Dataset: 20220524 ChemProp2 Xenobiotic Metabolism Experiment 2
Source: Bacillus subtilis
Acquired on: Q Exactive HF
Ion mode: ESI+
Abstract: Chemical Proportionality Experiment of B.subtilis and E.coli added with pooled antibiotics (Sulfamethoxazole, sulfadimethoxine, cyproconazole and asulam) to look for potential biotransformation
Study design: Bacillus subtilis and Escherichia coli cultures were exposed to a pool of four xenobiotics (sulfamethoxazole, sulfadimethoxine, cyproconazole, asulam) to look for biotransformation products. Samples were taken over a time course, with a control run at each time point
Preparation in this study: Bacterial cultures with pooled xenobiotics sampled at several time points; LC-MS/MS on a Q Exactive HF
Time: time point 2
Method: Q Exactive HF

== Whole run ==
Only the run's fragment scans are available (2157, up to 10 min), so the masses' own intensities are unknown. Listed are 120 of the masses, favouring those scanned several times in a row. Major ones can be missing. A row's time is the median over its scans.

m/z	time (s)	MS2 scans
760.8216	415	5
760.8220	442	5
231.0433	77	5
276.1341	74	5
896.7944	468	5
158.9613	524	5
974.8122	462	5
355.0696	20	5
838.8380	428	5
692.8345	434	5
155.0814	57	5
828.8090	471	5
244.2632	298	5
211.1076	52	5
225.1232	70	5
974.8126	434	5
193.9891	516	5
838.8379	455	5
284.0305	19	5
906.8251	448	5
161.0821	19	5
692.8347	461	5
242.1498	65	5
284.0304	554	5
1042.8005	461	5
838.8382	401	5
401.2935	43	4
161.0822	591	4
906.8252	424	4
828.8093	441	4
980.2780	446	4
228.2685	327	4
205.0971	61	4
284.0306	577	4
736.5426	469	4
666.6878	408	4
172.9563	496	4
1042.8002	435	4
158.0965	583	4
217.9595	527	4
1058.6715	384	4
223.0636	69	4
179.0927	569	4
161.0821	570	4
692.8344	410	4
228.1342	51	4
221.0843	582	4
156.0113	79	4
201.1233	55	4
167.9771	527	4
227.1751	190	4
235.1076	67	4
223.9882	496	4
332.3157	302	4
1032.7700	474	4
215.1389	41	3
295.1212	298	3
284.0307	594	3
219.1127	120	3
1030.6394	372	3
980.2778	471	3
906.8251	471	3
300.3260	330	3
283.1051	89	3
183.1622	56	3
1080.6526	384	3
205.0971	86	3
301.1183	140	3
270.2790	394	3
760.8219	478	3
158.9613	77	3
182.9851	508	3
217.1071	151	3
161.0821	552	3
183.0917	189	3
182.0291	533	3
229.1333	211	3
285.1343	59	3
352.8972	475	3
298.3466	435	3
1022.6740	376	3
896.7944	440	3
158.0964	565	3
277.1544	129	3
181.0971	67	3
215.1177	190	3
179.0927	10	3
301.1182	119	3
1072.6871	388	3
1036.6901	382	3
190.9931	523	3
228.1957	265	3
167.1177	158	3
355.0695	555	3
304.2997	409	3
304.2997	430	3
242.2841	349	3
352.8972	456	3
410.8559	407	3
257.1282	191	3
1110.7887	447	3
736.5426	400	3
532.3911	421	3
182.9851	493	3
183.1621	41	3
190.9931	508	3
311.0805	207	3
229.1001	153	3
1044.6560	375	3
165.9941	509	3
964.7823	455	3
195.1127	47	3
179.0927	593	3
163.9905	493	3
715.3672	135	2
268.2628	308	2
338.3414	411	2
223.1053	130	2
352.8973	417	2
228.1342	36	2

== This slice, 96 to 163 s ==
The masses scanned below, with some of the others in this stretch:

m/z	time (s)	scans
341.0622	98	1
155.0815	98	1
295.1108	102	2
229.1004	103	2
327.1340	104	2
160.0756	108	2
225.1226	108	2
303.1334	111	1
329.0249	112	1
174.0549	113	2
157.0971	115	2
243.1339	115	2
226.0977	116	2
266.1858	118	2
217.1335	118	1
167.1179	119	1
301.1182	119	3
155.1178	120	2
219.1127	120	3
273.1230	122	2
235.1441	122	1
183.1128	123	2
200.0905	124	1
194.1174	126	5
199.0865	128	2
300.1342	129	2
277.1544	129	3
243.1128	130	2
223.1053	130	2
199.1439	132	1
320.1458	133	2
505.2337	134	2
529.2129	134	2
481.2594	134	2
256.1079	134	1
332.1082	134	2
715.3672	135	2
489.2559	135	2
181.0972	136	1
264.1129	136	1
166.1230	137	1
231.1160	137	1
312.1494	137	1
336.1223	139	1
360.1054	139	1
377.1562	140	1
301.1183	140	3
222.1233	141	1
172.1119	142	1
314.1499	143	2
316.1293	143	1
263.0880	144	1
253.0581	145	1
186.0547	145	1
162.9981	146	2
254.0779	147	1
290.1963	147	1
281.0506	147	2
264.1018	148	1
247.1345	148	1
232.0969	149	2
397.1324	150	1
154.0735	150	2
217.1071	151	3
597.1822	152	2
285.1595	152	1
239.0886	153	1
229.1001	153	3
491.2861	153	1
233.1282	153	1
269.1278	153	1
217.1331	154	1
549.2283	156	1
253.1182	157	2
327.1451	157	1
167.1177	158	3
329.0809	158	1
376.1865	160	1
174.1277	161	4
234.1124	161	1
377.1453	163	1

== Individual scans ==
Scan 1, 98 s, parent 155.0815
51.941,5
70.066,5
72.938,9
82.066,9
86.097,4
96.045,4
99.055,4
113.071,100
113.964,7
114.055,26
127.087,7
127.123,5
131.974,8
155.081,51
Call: The ion is C7H11N2O2+. Confidence 0.96.
Fragment ions:
  70.066: C4H8N+ loss of C3H3NO2
  82.066: C5H8N+ loss of C2H3NO2
  113.071: C5H9N2O+ loss of C2H2O
  114.055: C5H8NO2+ loss of C2H3N
  127.087: C6H11N2O+ loss of CO
  155.081: C7H11N2O2+ (precursor)

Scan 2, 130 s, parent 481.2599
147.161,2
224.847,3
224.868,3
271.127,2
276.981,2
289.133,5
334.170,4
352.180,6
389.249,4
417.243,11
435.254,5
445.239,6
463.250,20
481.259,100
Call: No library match. Formula: undetermined. Precursor loses H2O to 463.250, 2 H2O to 445.239.

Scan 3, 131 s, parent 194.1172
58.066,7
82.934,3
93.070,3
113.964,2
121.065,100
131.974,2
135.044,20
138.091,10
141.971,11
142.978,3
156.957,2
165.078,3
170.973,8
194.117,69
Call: Ion C11H16NO2+, likely [M+H]+ of C11H15NO2; structure open. Confidence 0.73.
Fragment ions:
  58.066: C3H8N+ loss of C8H8O2
  121.065: C8H9O+ loss of C3H7NO
  135.044: C8H7O2+ loss of C3H9N
  138.091: C8H12NO+ loss of C3H4O
  194.117: C11H16NO2+ (precursor)

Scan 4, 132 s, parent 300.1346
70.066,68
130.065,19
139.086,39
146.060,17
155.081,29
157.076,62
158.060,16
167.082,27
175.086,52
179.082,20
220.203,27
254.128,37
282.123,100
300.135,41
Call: Tentatively O=C1C2CC3(O)c4ccccc4NC3N2C(=O)C2CCCN12 or a related isomer (C16H17N3O3, [M+H]+). Confidence 0.53. Class: Indoles and derivatives.
Fragment ions:
  70.066: C4H8N+
  130.065: C9H8N+ loss of C7H10N2O3
  139.086: C7H11N2O+ loss of C9H7NO2
  146.060: C9H8NO+ loss of C7H10N2O2
  155.081: C7H11N2O2+ loss of C9H7NO
  157.076: C10H9N2+ loss of C6H9NO3
  158.060: C10H8NO+ loss of C6H10N2O2
  167.082: C8H11N2O2+ loss of C8H7NO
  175.086: C10H11N2O+ loss of C6H7NO2
  179.082: C9H11N2O2+ loss of C7H7NO
  254.128: C15H16N3O+ loss of CH2O2
  282.123: C16H16N3O2+ loss of H2O
  300.135: C16H18N3O3+ (precursor)

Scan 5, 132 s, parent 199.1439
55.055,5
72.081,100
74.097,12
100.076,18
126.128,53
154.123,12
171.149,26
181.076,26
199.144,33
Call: Tentatively 3,6-Diisopropylpiperazine-2,5-dione, CC(C)C1NC(=O)C(C(C)C)NC1=O or a related isomer (C10H18N2O2, [M+H]+). Confidence 0.51. Class: Carboxylic acids and derivatives.
Fragment ions:
  55.055: C4H7+ loss of C6H12N2O2
  72.081: C4H10N+ loss of C6H9NO2
  74.097: C4H12N+ loss of C6H7NO2
  100.076: C5H10NO+ loss of C5H9NO
  126.128: C8H16N+ loss of C2H3NO2
  154.123: C9H16NO+ loss of CH3NO
  171.149: C9H19N2O+ loss of CO
  199.144: C10H19N2O2+ (precursor)

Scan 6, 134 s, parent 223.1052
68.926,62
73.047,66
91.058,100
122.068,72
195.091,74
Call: Ion formula probably C9H16N2NaO3+. Another ion of the same compound would help confirm this. Much of the strong signal is not assigned to this ion.

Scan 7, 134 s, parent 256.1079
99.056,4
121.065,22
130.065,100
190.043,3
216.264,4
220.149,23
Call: Ion formula probably C14H14N3O2+. Confidence 0.71.
Fragment ions:
  121.065: C8H9O+ loss of C6H5N3O
  130.065: C9H8N+ loss of C5H6N2O2

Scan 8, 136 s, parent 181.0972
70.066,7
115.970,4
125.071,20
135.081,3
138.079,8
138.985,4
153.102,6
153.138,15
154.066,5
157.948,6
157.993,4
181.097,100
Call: Ion formula probably C9H13N2O2+. A better scan would help confirm this. Confidence 0.89.
Fragment ions:
  70.066: C4H8N+ loss of C5H5NO2
  125.071: C6H9N2O+ loss of C3H4O
  138.079: C7H10N2O+•
  153.102: C8H13N2O+ loss of CO
  181.097: C9H13N2O2+ (precursor)

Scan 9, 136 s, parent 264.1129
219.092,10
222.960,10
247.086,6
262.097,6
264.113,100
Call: Ion formula probably C16H14N3O+. Confidence 0.68.
Fragment ions:
  219.092: C15H11N2+ loss of CH3NO
  247.086: C16H11N2O+ loss of NH3
  264.113: C16H14N3O+ (precursor)

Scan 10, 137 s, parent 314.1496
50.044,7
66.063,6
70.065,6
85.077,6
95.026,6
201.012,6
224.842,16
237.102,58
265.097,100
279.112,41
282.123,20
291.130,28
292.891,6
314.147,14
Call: Ion formula probably C17H20N3O3+. Confidence 0.73.
Fragment ions:
  70.065: C4H8N+
  237.102: C15H13N2O+ loss of C2H7NO2
  265.097: C16H13N2O2+
  279.112: C17H15N2O2+ loss of H2O + NH3
  314.147: C17H20N3O3+ (precursor)

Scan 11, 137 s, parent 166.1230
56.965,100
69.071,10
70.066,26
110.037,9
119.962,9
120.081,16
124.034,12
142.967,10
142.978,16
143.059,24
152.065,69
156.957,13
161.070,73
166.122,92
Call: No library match. Formula: undetermined. Precursor loses C2H6O to 120.081. Small ions: 120.081 C8H10N+, 70.066 C4H8N+. Possible markers: 120.081 (phenylalanine immonium), 70.066 (proline immonium).

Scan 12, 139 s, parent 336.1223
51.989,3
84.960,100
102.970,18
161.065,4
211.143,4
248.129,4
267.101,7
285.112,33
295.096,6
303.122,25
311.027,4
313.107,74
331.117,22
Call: Reads as calcium adduct ion (CaC14H22N3O4+). Confidence 0.66.

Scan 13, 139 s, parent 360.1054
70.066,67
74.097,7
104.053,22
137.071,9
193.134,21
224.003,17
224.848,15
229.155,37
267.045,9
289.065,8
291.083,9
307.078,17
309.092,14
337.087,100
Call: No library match. Formula: undetermined. Small ions: 137.071 C7H9N2O+, 74.097 C4H12N+, 70.066 C4H8N+. Possible markers: 70.066 (proline immonium).

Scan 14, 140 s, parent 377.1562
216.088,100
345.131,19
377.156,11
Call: Likely COC(=O)NC(CCc1c(C)nc2n(C)c3nc[nH]c3c(=O)n12)C(=O)OC (C16H20N6O5, [M+H]+). Confidence 0.74.
Chance of each structure for C16H20N6O5 [M+H]+:
  0.74 COC(=O)NC(CCc1c(C)nc2n(C)c3nc[nH]c3c(=O)n12)C(=O)OC
  0.26 other
Fragment ions:
  216.088: C10H10N5O+ (piece *Cc1c(C)nc2n(C)c3nc[nH]c3c(=O)n12)
  345.131: C15H17N6O4+ loss of CH4O
  377.156: C16H21N6O5+ (precursor)

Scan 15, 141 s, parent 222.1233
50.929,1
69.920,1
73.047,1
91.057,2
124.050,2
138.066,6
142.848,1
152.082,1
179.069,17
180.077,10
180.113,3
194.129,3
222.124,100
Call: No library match. Formula candidates: C11H16N3O2+ 0.72. Assuming C11H16N3O2+: peaks explained: 194.129 C10H16N3O+, 180.113 C9H14N3O+, 180.077 C8H10N3O2+, 152.082 C7H10N3O+, 138.066 C6H8N3O+, 124.050 C5H6N3O+. Precursor loses CO to 194.129, C2H2O to 180.113, C3H6 to 180.077.

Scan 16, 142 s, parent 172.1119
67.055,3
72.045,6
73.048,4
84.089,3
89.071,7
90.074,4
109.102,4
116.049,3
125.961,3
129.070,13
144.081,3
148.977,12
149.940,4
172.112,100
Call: Ion formula probably C12H14N+.

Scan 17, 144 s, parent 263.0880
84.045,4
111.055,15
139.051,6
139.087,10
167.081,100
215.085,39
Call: Tentatively 3,6-bis(2-methylsulfanylethyl)piperazine-2,5-dione, CSCCC1NC(=O)C(CCSC)NC1=O or a related isomer (C10H18N2O2S2, [M+H]+). Confidence 0.68. Class: Carboxylic acids and derivatives.
Fragment ions:
  111.055: C5H7N2O+ loss of C5H12OS2
  139.051: C6H7N2O2+
  139.087: C7H11N2O+ loss of C3H8OS2
  167.081: C8H11N2O2+
  215.085: C9H15N2O2S+ loss of CH4S

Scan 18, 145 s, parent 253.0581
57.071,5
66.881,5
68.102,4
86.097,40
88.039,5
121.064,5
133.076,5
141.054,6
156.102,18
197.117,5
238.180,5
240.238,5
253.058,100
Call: The ion is C12H10N2NaO3+. Another ion of the same compound would help confirm this.

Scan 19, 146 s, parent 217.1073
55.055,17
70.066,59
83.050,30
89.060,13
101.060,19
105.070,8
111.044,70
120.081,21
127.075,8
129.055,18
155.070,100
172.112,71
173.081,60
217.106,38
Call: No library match. Formula: undetermined. Precursor loses C6H10O5 to 55.055. Small ions: 173.081 C8H13O4+, 155.070 C8H11O3+, 129.055 C6H9O3+, 127.075 C7H11O2+, 120.081 C8H10N+, 111.044 C6H7O2+, 101.060 C5H9O2+, 89.060 C4H9O2+, 83.050 C5H7O+. Possible markers: 120.081 (phenylalanine immonium).

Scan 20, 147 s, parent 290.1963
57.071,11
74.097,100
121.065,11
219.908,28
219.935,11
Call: The ion is C14H28NO5+. A better scan would help confirm this. Confidence 0.94.
Fragment ions:
  57.071: C4H9+
  74.097: C4H12N+
  121.065: C8H9O+

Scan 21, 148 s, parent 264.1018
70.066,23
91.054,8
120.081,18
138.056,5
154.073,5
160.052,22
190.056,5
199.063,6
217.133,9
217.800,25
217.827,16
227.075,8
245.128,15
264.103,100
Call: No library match. Formula: undetermined. Small ions: 120.081 C8H10N+, 91.054 C7H7+. Possible markers: 120.081 (phenylalanine immonium), 91.054 (benzyl or tropylium).

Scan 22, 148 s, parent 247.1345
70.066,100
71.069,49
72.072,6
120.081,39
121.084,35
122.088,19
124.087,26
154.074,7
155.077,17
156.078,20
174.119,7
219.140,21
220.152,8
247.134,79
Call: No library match. Formula: undetermined. Precursor loses CO to 219.140. Small ions: 124.087 C6H10N3+, 70.066 C4H8N+. Possible markers: 70.066 (proline immonium).

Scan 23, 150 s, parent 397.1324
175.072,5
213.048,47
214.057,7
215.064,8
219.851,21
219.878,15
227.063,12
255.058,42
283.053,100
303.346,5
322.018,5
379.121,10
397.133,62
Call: Ion C20H21N4O3S+, likely [M+H]+ of C20H20N4O3S; structure open. Confidence 0.72.
Fragment ions:
  213.048: C12H9N2S+ loss of C8H12N2O3
  215.064: C12H11N2S+ loss of C8H10N2O3
  227.063: C13H11N2S+ loss of C7H10N2O3
  255.058: C14H11N2OS+ loss of C6H10N2O2
  283.053: C15H11N2O2S+ loss of C5H10N2O
  397.133: C20H21N4O3S+ (precursor)

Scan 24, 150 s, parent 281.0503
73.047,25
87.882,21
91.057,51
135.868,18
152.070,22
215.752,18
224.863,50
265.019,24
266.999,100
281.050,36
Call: Reads as siloxane background ion. Confidence 0.95.

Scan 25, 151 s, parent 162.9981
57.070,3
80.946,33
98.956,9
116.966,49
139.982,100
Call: Reads as inorganic or metal-containing ion. Confidence 0.80.

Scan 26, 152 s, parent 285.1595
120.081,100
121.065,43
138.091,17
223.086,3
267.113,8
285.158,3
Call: Tentatively 2-amino-N-[2-(4-hydroxyphenyl)ethyl]-3-phenylpropanamide, NC(Cc1ccccc1)C(=O)NCCc1ccc(O)cc1 (C17H20N2O2, [M+H]+). Confidence 0.63. Class: Carboxylic acids and derivatives.
Chance of each structure for C17H20N2O2 [M+H]+:
  0.63 2-amino-N-[2-(4-hydroxyphenyl)ethyl]-3-phenylpropanamide, NC(Cc1ccccc1)C(=O)NCCc1ccc(O)cc1
  0.37 other
Fragment ions:
  120.081: C8H10N+ loss of C9H11NO2
  121.065: C8H9O+ loss of C9H12N2O
  138.091: C8H12NO+ loss of C9H9NO
  285.158: C17H21N2O2+ (precursor)

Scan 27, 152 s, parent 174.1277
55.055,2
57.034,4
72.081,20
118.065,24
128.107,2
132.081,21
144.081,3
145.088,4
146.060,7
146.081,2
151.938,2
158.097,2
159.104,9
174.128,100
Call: Likely 2,2,4-Trimethyl-1,2-dihydroquinoline, CC1=CC(C)(C)Nc2ccccc21 (C12H15N, [M+H]+). Confidence 0.73.
Chance of each structure for C12H15N [M+H]+:
  0.73 2,2,4-Trimethyl-1,2-dihydroquinoline, CC1=CC(C)(C)Nc2ccccc21
  0.27 other
Fragment ions:
  55.055: C4H7+ loss of C8H9N
  72.081: C4H10N+ loss of C8H6
  118.065: C8H8N+ loss of C4H8
  132.081: C9H10N+ loss of C3H6
  144.081: C10H10N+ loss of C2H6
  145.088: C10H11N+•
  158.097: C11H12N+ loss of CH4
  159.104: C11H13N+•
  174.128: C12H16N+ (precursor)

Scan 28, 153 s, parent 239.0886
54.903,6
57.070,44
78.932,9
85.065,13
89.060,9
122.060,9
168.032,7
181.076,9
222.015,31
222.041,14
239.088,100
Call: The ion is C10H16NaO5+. Another ion of the same compound would help confirm this.

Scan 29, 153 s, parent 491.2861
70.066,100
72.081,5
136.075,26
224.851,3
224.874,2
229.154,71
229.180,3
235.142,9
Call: Ion formula probably C25H39N4O6+. Confidence 0.89.
Fragment ions:
  70.066: C4H8N+
  72.081: C4H10N+
  136.075: C8H10NO+
  229.154: C11H21N2O3+

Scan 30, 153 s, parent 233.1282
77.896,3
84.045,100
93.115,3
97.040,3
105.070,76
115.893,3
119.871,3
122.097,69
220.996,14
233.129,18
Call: Likely 5-oxo-N-(2-phenylethyl)pyrrolidine-2-carboxamide, O=C1CCC(C(=O)NCCc2ccccc2)N1 (C13H16N2O2, [M+H]+). Confidence 0.75. Class: Carboxylic acids and derivatives.
Chance of each structure for C13H16N2O2 [M+H]+:
  0.75 5-oxo-N-(2-phenylethyl)pyrrolidine-2-carboxamide, O=C1CCC(C(=O)NCCc2ccccc2)N1
  0.25 other
Fragment ions:
  84.045: C4H6NO+ (piece *C1CCC(=O)N1)
  105.070: C8H9+ (piece *CCc1ccccc1)
  122.097: C8H12N+ (piece *NCCc1ccccc1)
  233.129: C13H17N2O2+ (precursor)

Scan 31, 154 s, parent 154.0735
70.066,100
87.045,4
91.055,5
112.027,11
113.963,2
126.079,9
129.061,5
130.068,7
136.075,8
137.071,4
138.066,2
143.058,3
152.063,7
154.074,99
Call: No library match. Formula: undetermined. Precursor loses C3H6 to 112.027.

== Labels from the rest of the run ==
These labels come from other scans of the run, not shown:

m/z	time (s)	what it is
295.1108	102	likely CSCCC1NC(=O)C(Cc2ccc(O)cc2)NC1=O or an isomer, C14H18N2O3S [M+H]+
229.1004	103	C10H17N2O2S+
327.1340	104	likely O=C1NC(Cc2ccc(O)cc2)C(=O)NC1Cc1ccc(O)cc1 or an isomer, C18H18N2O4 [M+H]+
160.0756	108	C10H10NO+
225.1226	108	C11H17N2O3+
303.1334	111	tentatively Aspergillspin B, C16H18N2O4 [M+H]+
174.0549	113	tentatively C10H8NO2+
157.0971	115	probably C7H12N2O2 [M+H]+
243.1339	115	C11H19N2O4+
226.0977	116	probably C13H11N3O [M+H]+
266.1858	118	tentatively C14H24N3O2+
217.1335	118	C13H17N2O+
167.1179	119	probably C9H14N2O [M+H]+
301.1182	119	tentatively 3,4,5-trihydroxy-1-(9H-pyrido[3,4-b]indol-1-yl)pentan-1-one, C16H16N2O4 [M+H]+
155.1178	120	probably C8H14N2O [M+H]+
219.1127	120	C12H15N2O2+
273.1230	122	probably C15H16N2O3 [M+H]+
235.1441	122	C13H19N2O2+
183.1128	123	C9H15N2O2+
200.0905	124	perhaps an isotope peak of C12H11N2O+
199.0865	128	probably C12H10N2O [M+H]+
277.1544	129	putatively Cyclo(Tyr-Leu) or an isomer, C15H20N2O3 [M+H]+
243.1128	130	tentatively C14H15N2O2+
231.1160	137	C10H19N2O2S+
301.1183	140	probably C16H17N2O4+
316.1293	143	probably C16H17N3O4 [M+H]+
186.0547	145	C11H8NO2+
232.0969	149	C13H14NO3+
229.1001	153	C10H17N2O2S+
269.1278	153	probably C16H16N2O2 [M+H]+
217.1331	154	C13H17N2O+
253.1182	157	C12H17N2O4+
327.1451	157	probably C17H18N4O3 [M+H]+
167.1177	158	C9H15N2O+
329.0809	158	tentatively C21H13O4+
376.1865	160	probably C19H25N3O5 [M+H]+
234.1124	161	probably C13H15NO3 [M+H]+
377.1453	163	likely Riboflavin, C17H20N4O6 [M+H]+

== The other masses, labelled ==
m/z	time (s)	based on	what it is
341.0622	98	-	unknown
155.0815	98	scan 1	C7H11N2O2+
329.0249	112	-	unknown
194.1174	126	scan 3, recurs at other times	probably C11H15NO2 [M+H]+ (perhaps background, or a peak's tail)
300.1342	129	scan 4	tentatively O=C1C2CC3(O)c4ccccc4NC3N2C(=O)C2CCCN12 or an isomer, C16H17N3O3 [M+H]+
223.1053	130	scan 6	tentatively C9H16N2NaO3+ (the spectrum may be mixed)
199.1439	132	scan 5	tentatively 3,6-Diisopropylpiperazine-2,5-dione or an isomer, C10H18N2O2 [M+H]+
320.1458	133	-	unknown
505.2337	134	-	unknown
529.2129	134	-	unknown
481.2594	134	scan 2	unknown
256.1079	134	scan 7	tentatively C14H14N3O2+
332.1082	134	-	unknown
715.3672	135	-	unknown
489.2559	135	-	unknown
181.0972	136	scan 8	tentatively C9H13N2O2+
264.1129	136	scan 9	tentatively C16H14N3O+
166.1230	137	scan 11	unknown
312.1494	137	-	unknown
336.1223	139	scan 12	probably a calcium adduct ion
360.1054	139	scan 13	unknown
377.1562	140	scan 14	likely COC(=O)NC(CCc1c(C)nc2n(C)c3nc[nH]c3c(=O)n12)C(=O)OC, C16H20N6O5 [M+H]+
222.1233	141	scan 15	unknown
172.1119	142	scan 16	tentatively C12H14N+
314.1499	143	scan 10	tentatively C17H20N3O3+
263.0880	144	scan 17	tentatively 3,6-bis(2-methylsulfanylethyl)piperazine-2,5-dione or an isomer, C10H18N2O2S2 [M+H]+
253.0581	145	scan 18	probably C12H10N2NaO3+
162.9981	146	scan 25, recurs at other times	probably an inorganic or metal-containing ion (perhaps background, or a peak's tail)
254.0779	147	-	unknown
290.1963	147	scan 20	probably C14H28NO5+
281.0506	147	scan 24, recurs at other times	probably a siloxane background ion (perhaps background, or a peak's tail)
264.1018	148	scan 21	unknown
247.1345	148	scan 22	unknown
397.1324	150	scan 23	probably C20H20N4O3S [M+H]+
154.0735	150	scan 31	unknown
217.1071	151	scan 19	unknown
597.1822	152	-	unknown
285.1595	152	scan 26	tentatively 2-amino-N-[2-(4-hydroxyphenyl)ethyl]-3-phenylpropanamide, C17H20N2O2 [M+H]+
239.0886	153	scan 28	probably C10H16NaO5+
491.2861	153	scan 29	tentatively C25H39N4O6+
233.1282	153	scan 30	likely 5-oxo-N-(2-phenylethyl)pyrrolidine-2-carboxamide, C13H16N2O2 [M+H]+
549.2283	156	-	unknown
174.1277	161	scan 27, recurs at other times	likely 2,2,4-Trimethyl-1,2-dihydroquinoline, C12H15N [M+H]+, usually a lab contaminant (perhaps background, or a peak's tail)